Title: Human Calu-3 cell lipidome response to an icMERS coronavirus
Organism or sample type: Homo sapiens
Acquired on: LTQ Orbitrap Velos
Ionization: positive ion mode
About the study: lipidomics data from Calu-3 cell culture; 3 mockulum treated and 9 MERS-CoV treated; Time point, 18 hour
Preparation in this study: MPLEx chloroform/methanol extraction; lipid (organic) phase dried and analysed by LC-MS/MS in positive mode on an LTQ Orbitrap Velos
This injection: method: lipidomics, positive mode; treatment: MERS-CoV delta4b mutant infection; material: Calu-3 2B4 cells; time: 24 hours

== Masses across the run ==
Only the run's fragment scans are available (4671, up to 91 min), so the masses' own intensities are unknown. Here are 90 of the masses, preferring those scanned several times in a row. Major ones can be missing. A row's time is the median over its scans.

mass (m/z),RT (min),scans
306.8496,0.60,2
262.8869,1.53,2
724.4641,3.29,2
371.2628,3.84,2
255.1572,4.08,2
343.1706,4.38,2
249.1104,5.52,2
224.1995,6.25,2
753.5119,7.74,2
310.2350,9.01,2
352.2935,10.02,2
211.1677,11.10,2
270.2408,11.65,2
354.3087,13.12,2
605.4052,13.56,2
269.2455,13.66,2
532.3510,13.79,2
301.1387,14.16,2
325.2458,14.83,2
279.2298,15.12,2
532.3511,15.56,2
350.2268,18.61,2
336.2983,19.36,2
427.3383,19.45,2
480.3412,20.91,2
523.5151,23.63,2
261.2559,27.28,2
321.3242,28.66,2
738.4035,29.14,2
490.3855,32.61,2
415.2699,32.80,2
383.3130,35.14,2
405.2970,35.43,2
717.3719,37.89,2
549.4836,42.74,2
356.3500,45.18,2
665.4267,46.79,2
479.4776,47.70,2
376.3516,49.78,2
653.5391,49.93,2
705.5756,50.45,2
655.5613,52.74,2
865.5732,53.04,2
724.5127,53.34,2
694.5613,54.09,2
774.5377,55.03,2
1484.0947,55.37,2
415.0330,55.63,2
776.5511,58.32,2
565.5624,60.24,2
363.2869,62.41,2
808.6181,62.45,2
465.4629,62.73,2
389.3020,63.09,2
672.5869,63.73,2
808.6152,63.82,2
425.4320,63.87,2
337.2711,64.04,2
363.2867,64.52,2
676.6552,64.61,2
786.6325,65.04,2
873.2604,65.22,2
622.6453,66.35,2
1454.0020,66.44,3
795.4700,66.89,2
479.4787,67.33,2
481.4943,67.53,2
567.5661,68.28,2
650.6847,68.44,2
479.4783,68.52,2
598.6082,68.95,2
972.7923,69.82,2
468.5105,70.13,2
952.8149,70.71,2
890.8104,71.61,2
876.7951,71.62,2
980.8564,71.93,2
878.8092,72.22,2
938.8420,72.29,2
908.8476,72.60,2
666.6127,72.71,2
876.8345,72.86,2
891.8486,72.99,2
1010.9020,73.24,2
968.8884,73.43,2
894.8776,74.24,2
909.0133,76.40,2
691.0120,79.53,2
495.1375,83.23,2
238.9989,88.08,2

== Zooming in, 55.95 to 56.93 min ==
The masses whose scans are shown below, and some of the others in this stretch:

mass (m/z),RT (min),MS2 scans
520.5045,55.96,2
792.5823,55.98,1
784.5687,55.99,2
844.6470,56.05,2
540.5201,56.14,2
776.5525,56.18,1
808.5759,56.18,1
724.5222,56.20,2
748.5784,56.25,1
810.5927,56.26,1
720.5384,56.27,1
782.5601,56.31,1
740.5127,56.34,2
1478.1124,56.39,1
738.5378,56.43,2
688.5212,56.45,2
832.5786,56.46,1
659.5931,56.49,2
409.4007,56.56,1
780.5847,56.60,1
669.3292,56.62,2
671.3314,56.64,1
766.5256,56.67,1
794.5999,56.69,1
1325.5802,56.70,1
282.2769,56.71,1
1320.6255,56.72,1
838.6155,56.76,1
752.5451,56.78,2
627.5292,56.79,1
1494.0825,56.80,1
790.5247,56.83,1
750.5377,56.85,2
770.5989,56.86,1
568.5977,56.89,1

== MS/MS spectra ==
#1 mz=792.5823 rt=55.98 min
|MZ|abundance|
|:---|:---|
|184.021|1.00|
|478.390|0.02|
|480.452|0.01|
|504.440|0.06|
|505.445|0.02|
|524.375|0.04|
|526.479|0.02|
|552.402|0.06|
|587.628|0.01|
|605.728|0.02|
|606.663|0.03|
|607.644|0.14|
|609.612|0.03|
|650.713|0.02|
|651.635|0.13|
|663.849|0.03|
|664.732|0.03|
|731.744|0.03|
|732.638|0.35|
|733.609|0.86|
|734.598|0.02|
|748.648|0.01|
Best ion formula, uncertain: C46H83NO7P+. This scan alone may not settle the call. Much of the strong signal is not assigned to this ion.

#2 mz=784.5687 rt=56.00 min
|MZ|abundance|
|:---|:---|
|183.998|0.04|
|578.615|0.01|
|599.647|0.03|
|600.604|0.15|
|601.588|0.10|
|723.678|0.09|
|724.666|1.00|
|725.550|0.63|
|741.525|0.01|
Best ion formula, uncertain: C42H82NNaO8P+. What was isolated is the M+2 isotope of that ion.

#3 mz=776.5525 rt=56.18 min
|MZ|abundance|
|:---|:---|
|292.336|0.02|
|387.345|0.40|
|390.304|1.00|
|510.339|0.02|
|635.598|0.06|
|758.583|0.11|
Tentatively the lipid PE 40:5 (C45H80NO8P, [M+H-H2O]+). This scan alone may not settle the call. Confidence 0.67.
Annotated peaks:
- 387.345 C23H47O4+

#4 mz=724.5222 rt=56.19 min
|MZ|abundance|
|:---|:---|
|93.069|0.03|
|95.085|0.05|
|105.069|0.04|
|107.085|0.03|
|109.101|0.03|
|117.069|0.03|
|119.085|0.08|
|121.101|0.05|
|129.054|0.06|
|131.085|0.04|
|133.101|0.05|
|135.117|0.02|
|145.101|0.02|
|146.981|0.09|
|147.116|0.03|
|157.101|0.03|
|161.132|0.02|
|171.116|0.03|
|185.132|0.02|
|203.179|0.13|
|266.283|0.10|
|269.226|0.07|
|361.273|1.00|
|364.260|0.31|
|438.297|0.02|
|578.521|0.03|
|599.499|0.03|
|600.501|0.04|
Composition C41H75NO7P+; not identified further. Confidence 1.00. Class: Glycerophospholipids.
Annotated peaks:
- 95.085 C7H11+
- 119.085 C9H11+
- 121.101 C9H13+
- 129.054 C6H9O3+
- 133.101 C10H13+
- 203.179 C15H23+
- 266.283 C18H36N+
- 269.226 C20H29+
- 361.273 C23H37O3+
- 364.260 C18H39NO4P+

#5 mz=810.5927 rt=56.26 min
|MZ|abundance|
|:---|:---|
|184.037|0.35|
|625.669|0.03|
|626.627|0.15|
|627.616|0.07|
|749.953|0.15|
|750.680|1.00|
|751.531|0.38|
Best ion formula, uncertain: C46H85NO8P+. This scan alone may not settle the call. Much of the strong signal is not assigned to this ion.

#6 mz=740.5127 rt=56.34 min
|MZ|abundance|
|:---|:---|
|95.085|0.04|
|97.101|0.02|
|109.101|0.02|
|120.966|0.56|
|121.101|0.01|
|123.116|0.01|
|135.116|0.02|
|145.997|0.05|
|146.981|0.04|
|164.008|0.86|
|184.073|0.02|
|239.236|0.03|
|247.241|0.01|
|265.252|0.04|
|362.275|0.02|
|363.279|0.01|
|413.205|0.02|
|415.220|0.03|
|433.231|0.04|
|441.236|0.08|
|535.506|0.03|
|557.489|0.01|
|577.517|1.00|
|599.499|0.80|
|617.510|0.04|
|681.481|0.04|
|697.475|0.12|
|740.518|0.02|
C39H76NNaO8P+; most likely C39H76NO8P as [M+Na]+. No structure assigned. Confidence 0.93. Class: Glycerophospholipids.
Annotated peaks:
- 145.997 C2H6NNaO3P+
- 146.981 C2H5NaO4P+
- 164.008 C2H8NNaO4P+
- 265.252 C18H33O+
- 441.236 C21H39NaO6P+
- 599.499 C37H68NaO4+
- 697.475 C37H71NaO8P+ loss of C2H5N
- 740.518 C39H76NNaO8P+ (precursor)

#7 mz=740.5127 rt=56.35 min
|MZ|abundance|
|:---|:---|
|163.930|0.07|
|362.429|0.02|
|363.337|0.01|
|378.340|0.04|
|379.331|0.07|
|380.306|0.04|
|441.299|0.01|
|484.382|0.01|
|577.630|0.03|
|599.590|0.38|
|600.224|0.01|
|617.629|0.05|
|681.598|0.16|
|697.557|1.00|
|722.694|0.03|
Composition C39H76NNaO8P+; not identified further. This scan alone may not settle the call. Much of the strong signal is not assigned to this ion.

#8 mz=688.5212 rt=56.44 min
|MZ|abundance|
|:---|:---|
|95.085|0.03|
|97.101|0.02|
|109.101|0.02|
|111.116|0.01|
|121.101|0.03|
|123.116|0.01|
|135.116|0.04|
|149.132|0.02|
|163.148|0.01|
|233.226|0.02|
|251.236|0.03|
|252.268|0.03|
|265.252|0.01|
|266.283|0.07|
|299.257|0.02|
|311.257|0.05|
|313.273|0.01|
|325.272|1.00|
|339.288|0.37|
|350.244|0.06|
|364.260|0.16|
C38H75NO7P+; most likely C38H74NO7P as [M+H]+. No structure assigned. Confidence 1.00. Class: Glycerophospholipids.
Annotated peaks:
- 266.283 C18H36N+
- 311.257 C19H35O3+
- 325.272 C20H37O3+
- 339.288 C21H39O3+
- 350.244 C17H37NO4P+
- 364.260 C18H39NO4P+

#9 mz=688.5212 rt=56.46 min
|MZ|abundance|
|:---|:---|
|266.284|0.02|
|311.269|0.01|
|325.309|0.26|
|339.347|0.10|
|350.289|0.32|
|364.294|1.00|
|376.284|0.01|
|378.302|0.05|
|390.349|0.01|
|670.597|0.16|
Composition C38H75NO7P+; not identified further. This scan alone may not settle the call.

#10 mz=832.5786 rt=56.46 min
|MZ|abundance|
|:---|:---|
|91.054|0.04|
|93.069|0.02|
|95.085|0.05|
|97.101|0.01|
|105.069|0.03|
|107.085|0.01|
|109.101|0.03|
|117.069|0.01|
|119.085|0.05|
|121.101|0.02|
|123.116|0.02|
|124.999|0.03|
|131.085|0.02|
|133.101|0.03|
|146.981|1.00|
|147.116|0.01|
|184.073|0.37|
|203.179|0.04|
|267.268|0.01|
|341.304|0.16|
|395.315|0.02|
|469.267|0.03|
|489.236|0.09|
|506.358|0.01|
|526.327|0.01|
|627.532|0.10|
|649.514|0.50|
C46H84NNaO8P+; most likely C46H84NO8P as [M+Na]+. No structure assigned. Confidence 0.73. Class: Glycerophospholipids.
Annotated peaks:
- 95.085 C7H11+
- 119.085 C9H11+
- 146.981 C2H5NaO4P+
- 341.304 C21H41O3+
- 489.236 C25H39NaO6P+

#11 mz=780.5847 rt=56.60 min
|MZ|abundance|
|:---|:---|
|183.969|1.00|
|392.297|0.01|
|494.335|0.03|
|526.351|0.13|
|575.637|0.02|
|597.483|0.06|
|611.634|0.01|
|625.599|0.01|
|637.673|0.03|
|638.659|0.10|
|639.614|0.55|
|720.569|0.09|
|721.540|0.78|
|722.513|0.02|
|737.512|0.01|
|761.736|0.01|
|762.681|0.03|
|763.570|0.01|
Best ion formula, uncertain: C45H83NO7P+. This scan alone may not settle the call.

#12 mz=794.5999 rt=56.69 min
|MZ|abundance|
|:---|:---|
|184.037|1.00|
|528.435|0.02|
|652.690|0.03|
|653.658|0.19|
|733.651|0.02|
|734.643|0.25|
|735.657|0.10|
Best ion formula, uncertain: C46H85NO7P+.

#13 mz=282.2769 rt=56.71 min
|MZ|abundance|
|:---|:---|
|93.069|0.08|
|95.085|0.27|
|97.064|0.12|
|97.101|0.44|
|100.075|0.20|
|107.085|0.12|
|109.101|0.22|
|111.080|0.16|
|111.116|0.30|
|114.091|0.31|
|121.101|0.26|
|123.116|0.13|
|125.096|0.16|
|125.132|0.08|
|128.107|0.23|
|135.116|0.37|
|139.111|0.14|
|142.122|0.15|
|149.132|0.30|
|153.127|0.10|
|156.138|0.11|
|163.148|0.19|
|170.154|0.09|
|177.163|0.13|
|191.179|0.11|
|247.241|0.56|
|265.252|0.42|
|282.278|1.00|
FA 18:1 amide, C18H35NO, [M+H]+ (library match). (fatty acid amide).
Annotated peaks:
- 93.069 C7H9+
- 95.085 C7H11+
- 97.064 C6H9O+
- 97.101 C7H13+
- 100.075 C5H10NO+
- 107.085 C8H11+
- 109.101 C8H13+
- 111.080 C7H11O+
- 111.116 C8H15+
- 114.091 C6H12NO+
- 121.101 C9H13+
- 123.116 C9H15+
- 125.096 C8H13O+
- 125.132 C9H17+
- 128.107 C7H14NO+
- 135.116 C10H15+
- 139.111 C9H15O+
- 142.122 C8H16NO+
- 149.132 C11H17+
- 153.127 C10H17O+
- 156.138 C9H18NO+
- 170.154 C10H20NO+
- 247.241 C18H31+ loss of H2O + NH3
- 265.252 C18H33O+ loss of NH3
- 282.278 C18H36NO+ (precursor)

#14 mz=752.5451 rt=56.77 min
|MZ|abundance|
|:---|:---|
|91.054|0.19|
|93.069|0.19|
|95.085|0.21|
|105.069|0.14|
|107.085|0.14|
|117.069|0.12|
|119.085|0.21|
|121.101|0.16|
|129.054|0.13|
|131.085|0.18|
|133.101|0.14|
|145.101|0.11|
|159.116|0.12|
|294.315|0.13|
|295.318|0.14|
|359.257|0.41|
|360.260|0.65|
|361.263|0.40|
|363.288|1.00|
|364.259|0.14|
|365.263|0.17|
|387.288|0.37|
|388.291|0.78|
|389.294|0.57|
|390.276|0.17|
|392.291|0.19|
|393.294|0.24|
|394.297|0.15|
Low-mass fragments fit 159.116 C12H15+, 145.101 C11H13+, 133.101 C10H13+, 131.085 C10H11+, 129.054 C6H9O3+, 121.101 C9H13+, 119.085 C9H11+, 117.069 C9H9+, 107.085 C8H11+, 105.069 C8H9+, 95.085 C7H11+, 93.069 C7H9+, 91.054 C7H7+. Often a marker: 91.054 (benzyl or tropylium); isomers are possible. Formula: undetermined. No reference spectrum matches.

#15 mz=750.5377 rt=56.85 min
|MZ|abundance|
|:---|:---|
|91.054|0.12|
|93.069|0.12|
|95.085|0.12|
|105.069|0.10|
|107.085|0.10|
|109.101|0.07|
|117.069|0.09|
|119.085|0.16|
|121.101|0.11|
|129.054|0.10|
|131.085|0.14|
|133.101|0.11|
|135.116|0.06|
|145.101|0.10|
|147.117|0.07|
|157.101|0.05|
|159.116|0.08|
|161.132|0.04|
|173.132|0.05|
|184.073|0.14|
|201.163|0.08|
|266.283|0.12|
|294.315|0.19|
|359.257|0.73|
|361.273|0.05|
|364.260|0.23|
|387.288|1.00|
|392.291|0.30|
Composition C43H77NO7P+; not identified further. Confidence 1.00. Class: Glycerophospholipids.
Annotated peaks:
- 91.054 C7H7+
- 93.069 C7H9+
- 95.085 C7H11+
- 105.069 C8H9+
- 107.085 C8H11+
- 109.101 C8H13+
- 117.069 C9H9+
- 119.085 C9H11+
- 121.101 C9H13+
- 129.054 C6H9O3+
- 131.085 C10H11+
- 133.101 C10H13+
- 135.116 C10H15+
- 145.101 C11H13+
- 147.117 C11H15+
- 157.101 C12H13+
- 159.116 C12H15+
- 161.132 C12H17+
- 173.132 C13H17+
- 184.073 C5H15NO4P+
- 201.163 C15H21+
- 266.283 C18H36N+
- 294.315 C20H40N+
- 359.257 C23H35O3+
- 361.273 C23H37O3+
- 364.260 C18H39NO4P+
- 387.288 C25H39O3+
- 392.291 C20H43NO4P+

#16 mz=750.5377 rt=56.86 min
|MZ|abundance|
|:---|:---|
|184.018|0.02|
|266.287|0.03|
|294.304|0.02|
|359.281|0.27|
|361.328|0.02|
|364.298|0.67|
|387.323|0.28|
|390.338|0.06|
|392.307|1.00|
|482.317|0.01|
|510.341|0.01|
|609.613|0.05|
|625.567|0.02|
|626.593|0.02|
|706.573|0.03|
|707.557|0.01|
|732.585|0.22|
Best ion formula, uncertain: C43H77NO7P+. Confidence 0.51.
Annotated peaks:
- 359.281 C23H37NO2+•
- 364.298 C26H38N+

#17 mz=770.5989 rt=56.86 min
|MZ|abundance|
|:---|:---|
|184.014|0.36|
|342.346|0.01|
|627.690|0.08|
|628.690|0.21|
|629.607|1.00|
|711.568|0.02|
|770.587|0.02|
Best ion formula, uncertain: C44H85NO7P+.

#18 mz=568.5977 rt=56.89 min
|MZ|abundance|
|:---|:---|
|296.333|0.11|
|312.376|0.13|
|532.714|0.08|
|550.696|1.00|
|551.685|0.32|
Best ion formula, uncertain: C37H78NO2+. This scan alone may not settle the call.

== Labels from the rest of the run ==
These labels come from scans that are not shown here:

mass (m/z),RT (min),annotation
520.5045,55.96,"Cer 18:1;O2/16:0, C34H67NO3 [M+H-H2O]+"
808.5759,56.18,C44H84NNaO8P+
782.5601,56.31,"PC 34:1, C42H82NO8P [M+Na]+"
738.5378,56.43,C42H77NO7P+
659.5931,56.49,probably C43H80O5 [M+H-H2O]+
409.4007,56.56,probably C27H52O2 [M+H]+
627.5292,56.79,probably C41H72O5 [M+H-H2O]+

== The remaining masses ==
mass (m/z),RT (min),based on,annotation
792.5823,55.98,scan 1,tentatively C46H83NO7P+ (the spectrum may be mixed)
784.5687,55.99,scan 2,perhaps an isotope peak of C42H82NNaO8P+
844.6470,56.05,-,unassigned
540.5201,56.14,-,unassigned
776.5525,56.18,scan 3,"tentatively PE 40:5, C45H80NO8P [M+H-H2O]+"
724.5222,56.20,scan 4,C41H75NO7P+
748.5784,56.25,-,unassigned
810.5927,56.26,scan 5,tentatively C46H85NO8P+ (the spectrum may be mixed)
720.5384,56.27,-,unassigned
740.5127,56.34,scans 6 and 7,probably C39H76NO8P [M+Na]+
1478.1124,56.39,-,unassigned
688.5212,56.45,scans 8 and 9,probably C38H74NO7P [M+H]+
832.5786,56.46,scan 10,probably C46H84NO8P [M+Na]+
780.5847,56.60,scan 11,tentatively C45H83NO7P+
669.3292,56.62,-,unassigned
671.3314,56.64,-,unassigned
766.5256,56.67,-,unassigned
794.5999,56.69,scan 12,tentatively C46H85NO7P+
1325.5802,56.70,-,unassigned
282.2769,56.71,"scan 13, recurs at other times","putatively FA 18:1 amide, C18H35NO [M+H]+, usually a lab contaminant (perhaps background, or a peak's tail)"
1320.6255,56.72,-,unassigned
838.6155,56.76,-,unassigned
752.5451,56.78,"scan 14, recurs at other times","unassigned (perhaps background, or a peak's tail)"
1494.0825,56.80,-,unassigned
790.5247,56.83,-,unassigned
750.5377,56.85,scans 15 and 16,C43H77NO7P+
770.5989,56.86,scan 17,tentatively C44H85NO7P+
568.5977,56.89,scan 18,tentatively C37H78NO2+